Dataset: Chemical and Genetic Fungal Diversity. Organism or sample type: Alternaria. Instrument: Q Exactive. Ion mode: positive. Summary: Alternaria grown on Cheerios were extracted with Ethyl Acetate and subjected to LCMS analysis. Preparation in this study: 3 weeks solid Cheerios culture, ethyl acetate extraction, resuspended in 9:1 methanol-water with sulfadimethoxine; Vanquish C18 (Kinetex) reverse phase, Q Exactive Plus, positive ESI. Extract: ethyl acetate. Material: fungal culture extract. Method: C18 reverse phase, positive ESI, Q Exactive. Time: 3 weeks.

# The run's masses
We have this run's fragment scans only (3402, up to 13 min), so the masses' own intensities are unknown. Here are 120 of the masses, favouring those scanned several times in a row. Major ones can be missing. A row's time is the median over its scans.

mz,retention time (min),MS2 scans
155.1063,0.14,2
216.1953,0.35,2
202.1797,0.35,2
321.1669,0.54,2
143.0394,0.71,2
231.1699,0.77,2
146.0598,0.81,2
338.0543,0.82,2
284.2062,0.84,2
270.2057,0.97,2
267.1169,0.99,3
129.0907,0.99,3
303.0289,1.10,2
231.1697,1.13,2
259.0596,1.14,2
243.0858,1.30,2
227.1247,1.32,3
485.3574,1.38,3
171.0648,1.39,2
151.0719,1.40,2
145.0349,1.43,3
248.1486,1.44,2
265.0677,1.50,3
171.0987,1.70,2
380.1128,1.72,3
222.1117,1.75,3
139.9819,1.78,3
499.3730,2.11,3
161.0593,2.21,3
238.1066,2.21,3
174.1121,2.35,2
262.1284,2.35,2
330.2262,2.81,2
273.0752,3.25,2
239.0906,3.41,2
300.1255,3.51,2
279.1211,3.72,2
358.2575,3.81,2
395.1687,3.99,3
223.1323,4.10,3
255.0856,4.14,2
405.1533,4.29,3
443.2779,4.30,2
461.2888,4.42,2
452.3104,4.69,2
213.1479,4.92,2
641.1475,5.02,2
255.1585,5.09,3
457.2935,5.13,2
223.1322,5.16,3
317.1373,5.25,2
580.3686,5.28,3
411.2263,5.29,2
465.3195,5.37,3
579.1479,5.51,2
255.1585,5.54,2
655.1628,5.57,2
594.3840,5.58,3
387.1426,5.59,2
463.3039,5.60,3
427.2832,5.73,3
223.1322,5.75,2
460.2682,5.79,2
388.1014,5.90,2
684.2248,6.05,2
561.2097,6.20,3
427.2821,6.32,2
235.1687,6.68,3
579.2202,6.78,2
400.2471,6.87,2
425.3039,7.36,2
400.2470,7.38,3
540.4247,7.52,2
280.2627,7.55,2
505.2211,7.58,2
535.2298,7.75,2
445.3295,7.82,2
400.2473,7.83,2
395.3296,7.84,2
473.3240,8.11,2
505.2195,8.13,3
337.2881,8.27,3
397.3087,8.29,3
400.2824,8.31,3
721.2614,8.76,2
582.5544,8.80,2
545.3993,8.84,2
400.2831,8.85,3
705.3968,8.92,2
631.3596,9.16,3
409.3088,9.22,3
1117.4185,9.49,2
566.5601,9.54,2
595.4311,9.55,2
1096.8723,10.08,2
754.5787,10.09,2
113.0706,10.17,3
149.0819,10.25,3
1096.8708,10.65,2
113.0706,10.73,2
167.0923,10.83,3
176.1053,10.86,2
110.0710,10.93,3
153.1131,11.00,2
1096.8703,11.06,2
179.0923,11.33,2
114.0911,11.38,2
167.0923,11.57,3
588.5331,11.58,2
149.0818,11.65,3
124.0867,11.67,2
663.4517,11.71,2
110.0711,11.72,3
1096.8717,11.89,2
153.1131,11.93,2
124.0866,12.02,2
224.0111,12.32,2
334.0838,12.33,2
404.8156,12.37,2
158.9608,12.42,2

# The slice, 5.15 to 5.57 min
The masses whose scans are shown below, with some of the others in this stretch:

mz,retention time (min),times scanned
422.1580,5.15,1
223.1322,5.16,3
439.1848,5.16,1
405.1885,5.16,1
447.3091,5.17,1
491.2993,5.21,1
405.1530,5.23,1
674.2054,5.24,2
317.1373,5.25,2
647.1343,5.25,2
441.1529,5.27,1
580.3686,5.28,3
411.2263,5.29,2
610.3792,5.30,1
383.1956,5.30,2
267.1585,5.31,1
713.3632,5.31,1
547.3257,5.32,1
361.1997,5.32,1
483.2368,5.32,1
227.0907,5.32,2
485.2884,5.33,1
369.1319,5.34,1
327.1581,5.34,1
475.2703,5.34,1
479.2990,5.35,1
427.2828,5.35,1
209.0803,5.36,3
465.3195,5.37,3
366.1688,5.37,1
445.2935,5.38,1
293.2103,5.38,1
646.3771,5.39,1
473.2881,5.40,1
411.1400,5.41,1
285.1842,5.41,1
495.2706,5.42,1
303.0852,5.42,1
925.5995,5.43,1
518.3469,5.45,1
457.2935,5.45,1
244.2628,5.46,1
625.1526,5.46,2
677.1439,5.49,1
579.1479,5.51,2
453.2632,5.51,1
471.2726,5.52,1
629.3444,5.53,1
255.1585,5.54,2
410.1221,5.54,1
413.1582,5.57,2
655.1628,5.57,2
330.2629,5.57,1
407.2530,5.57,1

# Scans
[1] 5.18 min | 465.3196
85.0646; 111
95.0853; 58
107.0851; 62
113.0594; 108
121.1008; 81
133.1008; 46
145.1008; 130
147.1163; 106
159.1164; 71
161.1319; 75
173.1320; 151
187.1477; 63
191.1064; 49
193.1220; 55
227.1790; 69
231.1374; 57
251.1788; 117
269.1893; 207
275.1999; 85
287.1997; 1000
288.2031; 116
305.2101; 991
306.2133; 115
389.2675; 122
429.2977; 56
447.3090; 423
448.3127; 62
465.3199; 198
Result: Composition C27H45O6+; not identified further.
Peaks: 465.3199 precursor; 447.3090 C27H43O5+ (H2O lost); 429.2977 C27H41O4+ (2 H2O lost); 389.2675 C24H37O4+ (C3H8O2 lost); 305.2101 C19H29O3+; 287.1997 C19H27O2+; 275.1999 C18H27O2+; 251.1788 C19H23+; 231.1374 C15H19O2+; 227.1790 C17H23+; 193.1220 C12H17O2+; 191.1064 C12H15O2+; 187.1477 C14H19+; 173.1320 C13H17+; 161.1319 C12H17+; 159.1164 C12H15+; 147.1163 C11H15+; 145.1008 C11H13+; 133.1008 C10H13+; 121.1008 C9H13+; 113.0594 C6H9O2+; 107.0851 C8H11+; 95.0853 C7H11+; 85.0646 C5H9O+

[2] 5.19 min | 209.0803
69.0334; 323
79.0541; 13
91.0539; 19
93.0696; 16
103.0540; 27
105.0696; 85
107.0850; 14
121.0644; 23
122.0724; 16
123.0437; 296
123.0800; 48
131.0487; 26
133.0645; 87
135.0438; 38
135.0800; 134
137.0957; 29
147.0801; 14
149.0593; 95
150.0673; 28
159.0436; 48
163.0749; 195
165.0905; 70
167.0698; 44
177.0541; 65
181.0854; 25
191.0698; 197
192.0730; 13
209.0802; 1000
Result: Composition C11H13O4+; not identified further.
Peaks: 209.0802 precursor; 191.0698 C11H11O3+ (H2O lost); 181.0854 C10H13O3+ (CO lost); 177.0541 C10H9O3+ (CH4O lost); 167.0698 C9H11O3+ (C2H2O lost); 165.0905 C10H13O2+ (CO2 lost); 163.0749 C10H11O2+ (CH2O2 lost); 159.0436 C10H7O2+; 149.0593 C9H9O2+ (C2H4O2 lost); 147.0801 C10H11O+ (CH2O3 lost); 137.0957 C9H13O+ (C2O3 lost); 135.0800 C9H11O+ (C2H2O3 lost); 135.0438 C8H7O2+ (C3H6O2 lost); 133.0645 C9H9O+ (C2H4O3 lost); 131.0487 C9H7O+ (C2H6O3 lost); 123.0800 C8H11O+ (C3H2O3 lost); 123.0437 C7H7O2+ (C4H6O2 lost); 121.0644 C8H9O+ (C3H4O3 lost); 107.0850 C8H11+; 105.0696 C8H9+; 103.0540 C8H7+; 93.0696 C7H9+; 91.0539 C7H7+; 79.0541 C6H7+; 69.0334 C4H5O+

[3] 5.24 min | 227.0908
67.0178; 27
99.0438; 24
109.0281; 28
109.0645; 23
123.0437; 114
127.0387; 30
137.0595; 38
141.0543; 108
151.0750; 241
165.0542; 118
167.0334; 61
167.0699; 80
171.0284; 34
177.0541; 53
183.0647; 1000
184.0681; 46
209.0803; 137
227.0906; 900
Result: Likely formula C11H14O5 ([M+H]+, ion C11H15O5+).
Peaks: 227.0906 precursor; 209.0803 C11H13O4+ (H2O lost); 183.0647 C9H11O4+ (C2H4O lost); 177.0541 C10H9O3+; 167.0699 C9H11O3+ (C2H4O2 lost); 167.0334 C8H7O4+ (C3H8O lost); 165.0542 C9H9O3+ (C2H6O2 lost); 151.0750 C9H11O2+ (C2H4O3 lost); 141.0543 C7H9O3+ (C4H6O2 lost); 123.0437 C7H7O2+
Structure candidates for C11H14O5 [M+H]+, most likely first: pyrenocine B, COc1cc(=O)oc(C)c1C(=O)CC(C)O, p=0.21; Isochlamydosporol, COc1cc(=O)oc2c1C(O)OC(C)C2C, p=0.09; none of these, p=0.70

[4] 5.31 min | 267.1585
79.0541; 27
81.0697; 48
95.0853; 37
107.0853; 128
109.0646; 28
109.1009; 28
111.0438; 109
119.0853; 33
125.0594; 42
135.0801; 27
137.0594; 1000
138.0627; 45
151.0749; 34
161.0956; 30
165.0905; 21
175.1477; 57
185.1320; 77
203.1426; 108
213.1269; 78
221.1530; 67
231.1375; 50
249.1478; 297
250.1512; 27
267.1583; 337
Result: Composition C15H23O4+; not identified further.
Peaks: 267.1583 precursor; 249.1478 C15H21O3+ (H2O lost); 231.1375 C15H19O2+ (2 H2O lost); 221.1530 C14H21O2+ (CH2O2 lost); 213.1269 C15H17O+ (3 H2O lost); 203.1426 C14H19O+ (CH2O2 + H2O lost); 185.1320 C14H17+; 175.1477 C13H19+ (C2H4O4 lost); 137.0594 C8H9O2+; 125.0594 C7H9O2+; 111.0438 C6H7O2+; 107.0853 C8H11+; 81.0697 C6H9+

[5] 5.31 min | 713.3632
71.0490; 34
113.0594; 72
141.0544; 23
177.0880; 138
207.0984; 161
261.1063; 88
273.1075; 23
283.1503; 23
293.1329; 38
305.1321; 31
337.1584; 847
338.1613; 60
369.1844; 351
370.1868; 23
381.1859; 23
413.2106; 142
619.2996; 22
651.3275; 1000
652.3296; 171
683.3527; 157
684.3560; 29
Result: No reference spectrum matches. No confident formula. Mass differences fit CH2O to 683.3527. Fragments with one fitting formula: 113.0594 C6H9O2+.

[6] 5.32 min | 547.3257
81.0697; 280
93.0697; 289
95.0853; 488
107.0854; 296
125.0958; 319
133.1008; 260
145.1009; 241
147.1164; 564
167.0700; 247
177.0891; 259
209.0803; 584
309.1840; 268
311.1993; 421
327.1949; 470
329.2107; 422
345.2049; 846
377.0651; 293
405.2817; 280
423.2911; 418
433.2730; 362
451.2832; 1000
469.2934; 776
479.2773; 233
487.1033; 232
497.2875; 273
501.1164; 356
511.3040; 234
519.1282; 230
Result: Ion formula probably C31H47O8+.
Peaks: 511.3040 C31H43O6+ (2 H2O lost); 497.2875 C30H41O6+; 479.2773 C30H39O5+; 469.2934 C29H41O5+ (C2H6O3 lost); 451.2832 C29H39O4+; 433.2730 C29H37O3+; 345.2049 C21H29O4+; 329.2107 C21H29O3+; 327.1949 C21H27O3+; 311.1993 C21H27O2+; 309.1840 C21H25O2+; 209.0803 C11H13O4+; 167.0700 C9H11O3+; 147.1164 C11H15+; 145.1009 C11H13+; 133.1008 C10H13+; 125.0958 C8H13O+; 107.0854 C8H11+; 95.0853 C7H11+; 93.0697 C7H9+; 81.0697 C6H9+

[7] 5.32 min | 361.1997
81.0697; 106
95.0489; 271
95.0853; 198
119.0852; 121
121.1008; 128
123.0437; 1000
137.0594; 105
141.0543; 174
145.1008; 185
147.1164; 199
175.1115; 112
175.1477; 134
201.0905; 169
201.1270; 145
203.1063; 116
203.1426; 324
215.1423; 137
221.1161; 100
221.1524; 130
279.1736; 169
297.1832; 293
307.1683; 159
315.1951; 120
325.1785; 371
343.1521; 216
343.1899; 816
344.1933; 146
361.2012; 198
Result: Composition C21H29O5+; not identified further. Likely class: Prenol lipids.
Peaks: 361.2012 precursor; 343.1899 C21H27O4+ (H2O lost); 325.1785 C21H25O3+ (2 H2O lost); 315.1951 C20H27O3+ (CH2O2 lost); 307.1683 C21H23O2+ (3 H2O lost); 297.1832 C20H25O2+ (CH2O2 + H2O lost); 279.1736 C20H23O+; 221.1524 C14H21O2+; 221.1161 C13H17O3+; 215.1423 C15H19O+; 203.1426 C14H19O+; 203.1063 C13H15O2+; 201.1270 C14H17O+; 201.0905 C13H13O2+; 175.1477 C13H19+; 175.1115 C12H15O+; 147.1164 C11H15+; 145.1008 C11H13+; 141.0543 C7H9O3+; 137.0594 C8H9O2+; 123.0437 C7H7O2+; 121.1008 C9H13+; 119.0852 C9H11+; 95.0853 C7H11+; 95.0489 C6H7O+; 81.0697 C6H9+

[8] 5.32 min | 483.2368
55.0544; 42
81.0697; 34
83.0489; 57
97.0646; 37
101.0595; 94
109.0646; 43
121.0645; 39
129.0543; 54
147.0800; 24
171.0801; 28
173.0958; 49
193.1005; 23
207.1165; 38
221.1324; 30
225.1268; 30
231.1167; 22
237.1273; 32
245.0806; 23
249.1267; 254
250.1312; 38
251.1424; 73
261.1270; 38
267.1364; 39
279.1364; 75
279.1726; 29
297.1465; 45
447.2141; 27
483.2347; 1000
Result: Likely formula C28H34O7 ([M+H]+, ion C28H35O7+).
Peaks: 483.2347 precursor; 447.2141 C28H31O5+ (2 H2O lost); 279.1726 C20H23O+; 279.1364 C19H19O2+; 267.1364 C18H19O2+; 261.1270 C19H17O+; 251.1424 C18H19O+; 249.1267 C18H17O+; 245.0806 C14H13O4+; 237.1273 C17H17O+; 231.1167 C18H15+; 225.1268 C16H17O+; 221.1324 C17H17+; 207.1165 C16H15+; 193.1005 C15H13+; 173.0958 C12H13O+; 171.0801 C12H11O+; 147.0800 C10H11O+; 129.0543 C6H9O3+; 121.0645 C8H9O+; 109.0646 C7H9O+; 101.0595 C5H9O2+; 97.0646 C6H9O+; 83.0489 C5H7O+; 81.0697 C6H9+; 55.0544 C4H7+

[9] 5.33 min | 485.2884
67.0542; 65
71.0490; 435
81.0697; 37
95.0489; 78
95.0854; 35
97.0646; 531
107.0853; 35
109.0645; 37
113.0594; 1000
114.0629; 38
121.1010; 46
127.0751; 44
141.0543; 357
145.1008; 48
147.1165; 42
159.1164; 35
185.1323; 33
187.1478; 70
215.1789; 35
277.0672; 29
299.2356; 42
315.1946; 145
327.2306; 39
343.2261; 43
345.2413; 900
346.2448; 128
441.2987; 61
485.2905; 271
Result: Ion formula probably C29H41O6+. This scan alone may not settle the call.
Peaks: 485.2905 precursor; 441.2987 C28H41O4+ (CO2 lost); 345.2413 C22H33O3+; 343.2261 C22H31O3+; 315.1946 C20H27O3+; 299.2356 C21H31O+; 187.1478 C14H19+; 147.1165 C11H15+; 145.1008 C11H13+; 141.0543 C7H9O3+; 127.0751 C7H11O2+; 121.1010 C9H13+; 113.0594 C6H9O2+; 97.0646 C6H9O+; 95.0489 C6H7O+; 71.0490 C4H7O+; 67.0542 C5H7+

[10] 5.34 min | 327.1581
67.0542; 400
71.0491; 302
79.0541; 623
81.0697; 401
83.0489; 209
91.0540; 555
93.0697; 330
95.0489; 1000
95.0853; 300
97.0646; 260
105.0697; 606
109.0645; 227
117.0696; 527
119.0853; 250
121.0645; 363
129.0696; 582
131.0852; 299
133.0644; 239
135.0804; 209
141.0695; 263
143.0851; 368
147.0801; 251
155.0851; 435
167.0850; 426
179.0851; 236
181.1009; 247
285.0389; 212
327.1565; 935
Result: Composition C20H23O4+; not identified further.
Peaks: 327.1565 precursor; 181.1009 C14H13+; 179.0851 C14H11+; 167.0850 C13H11+; 155.0851 C12H11+; 147.0801 C10H11O+; 143.0851 C11H11+; 141.0695 C11H9+; 135.0804 C9H11O+; 133.0644 C9H9O+; 131.0852 C10H11+; 129.0696 C10H9+; 121.0645 C8H9O+; 119.0853 C9H11+; 117.0696 C9H9+; 109.0645 C7H9O+; 105.0697 C8H9+; 97.0646 C6H9O+; 95.0853 C7H11+; 95.0489 C6H7O+; 93.0697 C7H9+; 91.0540 C7H7+; 83.0489 C5H7O+; 81.0697 C6H9+; 79.0541 C6H7+; 71.0491 C4H7O+; 67.0542 C5H7+

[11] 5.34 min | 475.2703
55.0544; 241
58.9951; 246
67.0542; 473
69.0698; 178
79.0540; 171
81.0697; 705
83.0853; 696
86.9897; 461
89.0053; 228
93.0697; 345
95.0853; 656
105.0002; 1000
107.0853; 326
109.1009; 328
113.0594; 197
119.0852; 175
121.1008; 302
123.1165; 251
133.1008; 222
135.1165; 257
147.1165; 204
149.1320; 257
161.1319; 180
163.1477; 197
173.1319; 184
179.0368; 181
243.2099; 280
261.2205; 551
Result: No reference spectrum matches. Tentative formulas, best first: C24H43O7S+, score 0.67. If right, neutral C24H42O7S, [M+H]+. Under C24H43O7S+: fragments: 261.2205 C18H29O+, 243.2099 C18H27+, 179.0368 C6H11O4S+, 173.1319 C13H17+, 163.1477 C12H19+, 161.1319 C12H17+, 149.1320 C11H17+, 147.1165 C11H15+, 135.1165 C10H15+, 133.1008 C10H13+, 123.1165 C9H15+, 121.1008 C9H13+, 119.0852 C9H11+, 113.0594 C6H9O2+, 109.1009 C8H13+, 107.0853 C8H11+, 105.0002 C3H5O2S+, 95.0853 C7H11+, 93.0697 C7H9+, 89.0053 C3H5OS+, 86.9897 C3H3OS+, 83.0853 C6H11+, 81.0697 C6H9+, 79.0540 C6H7+, 69.0698 C5H9+, 67.0542 C5H7+, 58.9951 C2H3S+, 55.0544 C4H7+.

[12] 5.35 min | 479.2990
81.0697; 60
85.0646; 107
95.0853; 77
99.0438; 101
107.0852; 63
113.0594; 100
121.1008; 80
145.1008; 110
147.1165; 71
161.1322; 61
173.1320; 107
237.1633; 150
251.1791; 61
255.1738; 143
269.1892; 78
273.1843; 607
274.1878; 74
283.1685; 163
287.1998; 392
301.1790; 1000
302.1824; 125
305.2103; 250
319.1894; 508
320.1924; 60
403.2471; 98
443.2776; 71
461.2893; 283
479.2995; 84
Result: Ion formula probably C27H43O7+.
Peaks: 479.2995 precursor; 461.2893 C27H41O6+ (H2O lost); 443.2776 C27H39O5+ (2 H2O lost); 403.2471 C24H35O5+ (C3H8O2 lost); 319.1894 C19H27O4+; 305.2103 C19H29O3+; 301.1790 C19H25O3+; 287.1998 C19H27O2+; 273.1843 C18H25O2+; 269.1892 C19H25O+; 255.1738 C18H23O+; 251.1791 C19H23+; 237.1633 C18H21+; 173.1320 C13H17+; 161.1322 C12H17+; 147.1165 C11H15+; 145.1008 C11H13+; 121.1008 C9H13+; 113.0594 C6H9O2+; 107.0852 C8H11+; 99.0438 C5H7O2+; 95.0853 C7H11+; 85.0646 C5H9O+; 81.0697 C6H9+

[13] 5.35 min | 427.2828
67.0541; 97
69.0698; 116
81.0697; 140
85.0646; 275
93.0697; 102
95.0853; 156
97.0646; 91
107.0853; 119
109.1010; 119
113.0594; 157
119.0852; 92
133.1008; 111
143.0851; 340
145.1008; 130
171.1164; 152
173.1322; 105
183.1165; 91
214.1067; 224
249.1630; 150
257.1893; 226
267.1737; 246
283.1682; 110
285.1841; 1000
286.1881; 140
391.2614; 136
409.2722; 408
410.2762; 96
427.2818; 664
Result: Composition C27H39O4+; not identified further.
Peaks: 427.2818 precursor; 409.2722 C27H37O3+ (H2O lost); 391.2614 C27H35O2+ (2 H2O lost); 285.1841 C19H25O2+; 283.1682 C19H23O2+; 267.1737 C19H23O+; 257.1893 C18H25O+; 249.1630 C19H21+; 183.1165 C14H15+; 173.1322 C13H17+; 171.1164 C13H15+; 145.1008 C11H13+; 143.0851 C11H11+; 133.1008 C10H13+; 119.0852 C9H11+; 113.0594 C6H9O2+; 109.1010 C8H13+; 107.0853 C8H11+; 97.0646 C6H9O+; 95.0853 C7H11+; 93.0697 C7H9+; 85.0646 C5H9O+; 81.0697 C6H9+; 69.0698 C5H9+; 67.0541 C5H7+

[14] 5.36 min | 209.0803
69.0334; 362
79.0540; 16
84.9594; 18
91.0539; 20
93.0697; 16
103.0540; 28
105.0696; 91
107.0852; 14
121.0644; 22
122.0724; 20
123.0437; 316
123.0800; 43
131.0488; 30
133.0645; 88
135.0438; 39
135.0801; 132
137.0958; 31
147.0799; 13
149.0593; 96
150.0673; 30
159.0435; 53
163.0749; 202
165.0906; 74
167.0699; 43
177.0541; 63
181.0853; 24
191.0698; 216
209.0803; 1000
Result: Composition C11H13O4+; not identified further.
Peaks: 209.0803 precursor; 191.0698 C11H11O3+ (H2O lost); 181.0853 C10H13O3+ (CO lost); 177.0541 C10H9O3+ (CH4O lost); 167.0699 C9H11O3+ (C2H2O lost); 165.0906 C10H13O2+ (CO2 lost); 163.0749 C10H11O2+ (CH2O2 lost); 159.0435 C10H7O2+; 149.0593 C9H9O2+ (C2H4O2 lost); 137.0958 C9H13O+ (C2O3 lost); 135.0801 C9H11O+ (C2H2O3 lost); 135.0438 C8H7O2+ (C3H6O2 lost); 133.0645 C9H9O+ (C2H4O3 lost); 131.0488 C9H7O+ (C2H6O3 lost); 123.0800 C8H11O+ (C3H2O3 lost); 123.0437 C7H7O2+ (C4H6O2 lost); 121.0644 C8H9O+ (C3H4O3 lost); 105.0696 C8H9+; 103.0540 C8H7+; 93.0697 C7H9+; 91.0539 C7H7+; 79.0540 C6H7+; 69.0334 C4H5O+

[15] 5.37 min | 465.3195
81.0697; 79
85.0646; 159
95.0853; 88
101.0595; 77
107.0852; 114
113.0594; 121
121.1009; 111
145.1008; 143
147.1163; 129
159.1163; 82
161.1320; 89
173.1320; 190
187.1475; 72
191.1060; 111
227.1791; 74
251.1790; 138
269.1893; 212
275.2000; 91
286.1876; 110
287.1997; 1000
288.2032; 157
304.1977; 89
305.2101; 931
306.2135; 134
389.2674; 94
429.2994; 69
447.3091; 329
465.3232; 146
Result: Likely formula C27H44O6 ([M+H]+, ion C27H45O6+). Likely class: Steroids and steroid derivatives.
Peaks: 465.3232 precursor; 447.3091 C27H43O5+ (H2O lost); 429.2994 C27H41O4+ (2 H2O lost); 389.2674 C24H37O4+ (C3H8O2 lost); 305.2101 C19H29O3+; 287.1997 C19H27O2+; 275.2000 C18H27O2+; 251.1790 C19H23+; 227.1791 C17H23+; 191.1060 C12H15O2+; 187.1475 C14H19+; 173.1320 C13H17+; 161.1320 C12H17+; 159.1163 C12H15+; 147.1163 C11H15+; 145.1008 C11H13+; 121.1009 C9H13+; 113.0594 C6H9O2+; 107.0852 C8H11+; 101.0595 C5H9O2+; 95.0853 C7H11+; 85.0646 C5H9O+; 81.0697 C6H9+

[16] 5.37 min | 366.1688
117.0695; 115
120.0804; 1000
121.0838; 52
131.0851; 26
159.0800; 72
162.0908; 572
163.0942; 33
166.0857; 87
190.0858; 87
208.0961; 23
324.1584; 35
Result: Ion formula probably C22H24NO4+.
Peaks: 190.0858 C11H12NO2+; 166.0857 C9H12NO2+; 162.0908 C10H12NO+; 159.0800 C11H11O+; 120.0804 C8H10N+; 117.0695 C9H9+

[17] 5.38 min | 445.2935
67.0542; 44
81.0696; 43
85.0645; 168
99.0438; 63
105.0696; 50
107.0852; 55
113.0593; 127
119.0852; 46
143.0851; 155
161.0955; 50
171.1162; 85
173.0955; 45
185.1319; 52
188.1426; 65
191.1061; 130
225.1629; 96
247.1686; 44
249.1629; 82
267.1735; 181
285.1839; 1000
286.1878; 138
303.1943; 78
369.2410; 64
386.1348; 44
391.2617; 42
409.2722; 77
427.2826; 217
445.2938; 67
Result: Composition C27H41O5+; not identified further.
Peaks: 445.2938 precursor; 427.2826 C27H39O4+ (H2O lost); 409.2722 C27H37O3+ (2 H2O lost); 391.2617 C27H35O2+ (3 H2O lost); 369.2410 C24H33O3+ (C3H8O2 lost); 303.1943 C19H27O3+; 285.1839 C19H25O2+; 267.1735 C19H23O+; 247.1686 C16H23O2+; 225.1629 C17H21+; 191.1061 C12H15O2+; 185.1319 C14H17+; 173.0955 C12H13O+; 171.1162 C13H15+; 161.0955 C11H13O+; 143.0851 C11H11+; 119.0852 C9H11+; 113.0593 C6H9O2+; 107.0852 C8H11+; 105.0696 C8H9+; 99.0438 C5H7O2+; 85.0645 C5H9O+; 81.0696 C6H9+; 67.0542 C5H7+

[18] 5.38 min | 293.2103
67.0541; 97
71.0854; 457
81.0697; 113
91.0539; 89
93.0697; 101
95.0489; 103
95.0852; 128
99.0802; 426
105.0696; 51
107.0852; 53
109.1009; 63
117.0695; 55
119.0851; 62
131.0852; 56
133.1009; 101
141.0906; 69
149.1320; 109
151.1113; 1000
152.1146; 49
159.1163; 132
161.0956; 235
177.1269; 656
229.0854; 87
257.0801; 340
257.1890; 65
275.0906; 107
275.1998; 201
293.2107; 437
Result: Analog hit: FA 18:3;O | [M+H]+ | delta -2.0157 | -H2. Formula C18H28O3, [M+H]+. The link is tentative.
Peaks: 293.2107 precursor; 275.1998 C18H27O2+ (H2O lost); 177.1269 C12H17O+; 161.0956 C11H13O+; 159.1163 C12H15+; 151.1113 C10H15O+; 149.1320 C11H17+; 141.0906 C8H13O2+; 133.1009 C10H13+; 131.0852 C10H11+; 119.0851 C9H11+; 117.0695 C9H9+; 109.1009 C8H13+; 107.0852 C8H11+; 105.0696 C8H9+; 99.0802 C6H11O+; 95.0852 C7H11+; 95.0489 C6H7O+; 93.0697 C7H9+; 91.0539 C7H7+; 81.0697 C6H9+; 71.0854 C5H11+; 67.0541 C5H7+

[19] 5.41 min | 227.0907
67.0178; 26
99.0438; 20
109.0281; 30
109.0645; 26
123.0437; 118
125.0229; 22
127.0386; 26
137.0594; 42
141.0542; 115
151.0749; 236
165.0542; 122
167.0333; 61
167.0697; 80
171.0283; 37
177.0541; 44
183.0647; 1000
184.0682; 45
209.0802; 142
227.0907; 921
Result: Likely formula C11H14O5 ([M+H]+, ion C11H15O5+).
Peaks: 227.0907 precursor; 209.0802 C11H13O4+ (H2O lost); 183.0647 C9H11O4+ (C2H4O lost); 177.0541 C10H9O3+; 167.0697 C9H11O3+ (C2H4O2 lost); 167.0333 C8H7O4+ (C3H8O lost); 165.0542 C9H9O3+ (C2H6O2 lost); 151.0749 C9H11O2+ (C2H4O3 lost); 141.0542 C7H9O3+ (C4H6O2 lost); 137.0594 C8H9O2+ (C3H6O3 lost); 123.0437 C7H7O2+
Structure candidates for C11H14O5 [M+H]+, most likely first: pyrenocine B, COc1cc(=O)oc(C)c1C(=O)CC(C)O, p=0.21; Isochlamydosporol, COc1cc(=O)oc2c1C(O)OC(C)C2C, p=0.09; none of these, p=0.70

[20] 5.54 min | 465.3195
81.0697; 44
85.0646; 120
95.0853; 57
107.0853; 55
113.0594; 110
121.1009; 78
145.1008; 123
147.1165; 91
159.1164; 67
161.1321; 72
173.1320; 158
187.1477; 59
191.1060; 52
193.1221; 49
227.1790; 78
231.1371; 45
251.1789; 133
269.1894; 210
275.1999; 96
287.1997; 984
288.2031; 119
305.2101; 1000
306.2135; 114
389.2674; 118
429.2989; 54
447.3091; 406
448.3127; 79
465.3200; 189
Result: Composition C27H45O6+; not identified further.
Peaks: 465.3200 precursor; 447.3091 C27H43O5+ (H2O lost); 429.2989 C27H41O4+ (2 H2O lost); 389.2674 C24H37O4+ (C3H8O2 lost); 305.2101 C19H29O3+; 287.1997 C19H27O2+; 275.1999 C18H27O2+; 251.1789 C19H23+; 231.1371 C15H19O2+; 227.1790 C17H23+; 193.1221 C12H17O2+; 191.1060 C12H15O2+; 187.1477 C14H19+; 173.1320 C13H17+; 161.1321 C12H17+; 159.1164 C12H15+; 147.1165 C11H15+; 145.1008 C11H13+; 121.1009 C9H13+; 113.0594 C6H9O2+; 107.0853 C8H11+; 95.0853 C7H11+; 85.0646 C5H9O+; 81.0697 C6H9+

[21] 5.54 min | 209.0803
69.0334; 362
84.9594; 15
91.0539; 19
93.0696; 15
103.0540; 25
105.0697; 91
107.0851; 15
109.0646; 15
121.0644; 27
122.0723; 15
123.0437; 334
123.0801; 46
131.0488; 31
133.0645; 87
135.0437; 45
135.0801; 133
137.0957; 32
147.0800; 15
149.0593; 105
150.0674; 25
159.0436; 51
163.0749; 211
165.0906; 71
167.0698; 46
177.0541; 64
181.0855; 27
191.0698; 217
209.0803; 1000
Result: Composition C11H13O4+; not identified further.
Peaks: 209.0803 precursor; 191.0698 C11H11O3+ (H2O lost); 181.0855 C10H13O3+ (CO lost); 177.0541 C10H9O3+ (CH4O lost); 167.0698 C9H11O3+ (C2H2O lost); 165.0906 C10H13O2+ (CO2 lost); 163.0749 C10H11O2+ (CH2O2 lost); 159.0436 C10H7O2+; 149.0593 C9H9O2+ (C2H4O2 lost); 147.0800 C10H11O+ (CH2O3 lost); 137.0957 C9H13O+ (C2O3 lost); 135.0801 C9H11O+ (C2H2O3 lost); 135.0437 C8H7O2+ (C3H6O2 lost); 133.0645 C9H9O+ (C2H4O3 lost); 131.0488 C9H7O+ (C2H6O3 lost); 123.0801 C8H11O+ (C3H2O3 lost); 123.0437 C7H7O2+ (C4H6O2 lost); 121.0644 C8H9O+ (C3H4O3 lost); 109.0646 C7H9O+; 107.0851 C8H11+; 105.0697 C8H9+; 103.0540 C8H7+; 93.0696 C7H9+; 91.0539 C7H7+; 69.0334 C4H5O+

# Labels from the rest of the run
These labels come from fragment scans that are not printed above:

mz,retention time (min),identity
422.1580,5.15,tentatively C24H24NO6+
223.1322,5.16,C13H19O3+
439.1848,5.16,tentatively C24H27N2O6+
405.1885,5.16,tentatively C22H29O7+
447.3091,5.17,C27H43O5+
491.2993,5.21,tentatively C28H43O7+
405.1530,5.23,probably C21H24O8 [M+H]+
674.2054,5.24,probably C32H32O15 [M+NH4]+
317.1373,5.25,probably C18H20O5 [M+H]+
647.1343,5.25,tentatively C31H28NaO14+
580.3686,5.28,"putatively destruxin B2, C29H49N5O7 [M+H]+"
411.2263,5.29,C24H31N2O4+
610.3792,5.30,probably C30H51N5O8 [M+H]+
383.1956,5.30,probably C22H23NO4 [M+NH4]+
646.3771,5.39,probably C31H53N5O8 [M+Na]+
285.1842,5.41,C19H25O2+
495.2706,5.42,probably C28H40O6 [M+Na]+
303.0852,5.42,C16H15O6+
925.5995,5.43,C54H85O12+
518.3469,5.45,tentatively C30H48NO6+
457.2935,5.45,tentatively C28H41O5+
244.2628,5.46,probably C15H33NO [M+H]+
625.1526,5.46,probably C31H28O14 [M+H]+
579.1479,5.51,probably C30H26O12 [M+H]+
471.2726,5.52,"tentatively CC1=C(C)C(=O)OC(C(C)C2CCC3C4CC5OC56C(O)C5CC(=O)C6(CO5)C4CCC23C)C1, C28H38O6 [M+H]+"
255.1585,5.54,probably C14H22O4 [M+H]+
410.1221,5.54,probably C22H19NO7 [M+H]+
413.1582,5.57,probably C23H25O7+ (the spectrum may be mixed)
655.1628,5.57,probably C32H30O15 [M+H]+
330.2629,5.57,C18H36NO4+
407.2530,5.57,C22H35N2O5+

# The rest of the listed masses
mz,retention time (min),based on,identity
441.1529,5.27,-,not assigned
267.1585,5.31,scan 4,C15H23O4+
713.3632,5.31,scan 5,not assigned
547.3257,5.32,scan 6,tentatively C31H47O8+
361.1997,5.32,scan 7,C21H29O5+
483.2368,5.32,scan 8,probably C28H34O7 [M+H]+
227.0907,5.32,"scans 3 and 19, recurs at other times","probably C11H14O5 [M+H]+ (perhaps background, or a peak's tail)"
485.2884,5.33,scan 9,tentatively C29H41O6+
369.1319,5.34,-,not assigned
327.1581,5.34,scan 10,C20H23O4+
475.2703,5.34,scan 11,not assigned
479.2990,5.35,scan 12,tentatively C27H43O7+
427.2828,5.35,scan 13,C27H39O4+
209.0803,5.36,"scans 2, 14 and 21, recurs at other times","C11H13O4+ (perhaps background, or a peak's tail)"
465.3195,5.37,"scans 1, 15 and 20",probably C27H44O6 [M+H]+
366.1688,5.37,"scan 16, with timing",probably [M+H]+ of the molecule that gives 383.1956 (C22H23NO4)
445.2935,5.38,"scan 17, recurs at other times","C27H41O5+ (perhaps background, or a peak's tail)"
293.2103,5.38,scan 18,probably C18H28O3 [M+H]+
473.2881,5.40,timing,probably [M+H]+ of the molecule that gives 495.2706 (C28H40O6)
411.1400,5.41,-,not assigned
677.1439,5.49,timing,probably [M+Na]+ of the molecule that gives 655.1628 (C32H30O15)
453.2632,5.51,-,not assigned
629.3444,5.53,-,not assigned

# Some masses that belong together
- At 5.30 min, 2 masses probably come from one molecule, C22H23NO4: 383.1956 [M+NH4]+ and 366.1688 [M+H]+.
- At 5.42 min, 2 masses probably come from one molecule, C28H40O6: 495.2706 [M+Na]+ and 473.2881 [M+H]+.
- At 5.57 min, 2 masses probably come from one molecule, C32H30O15: 655.1628 [M+H]+ and 677.1439 [M+Na]+.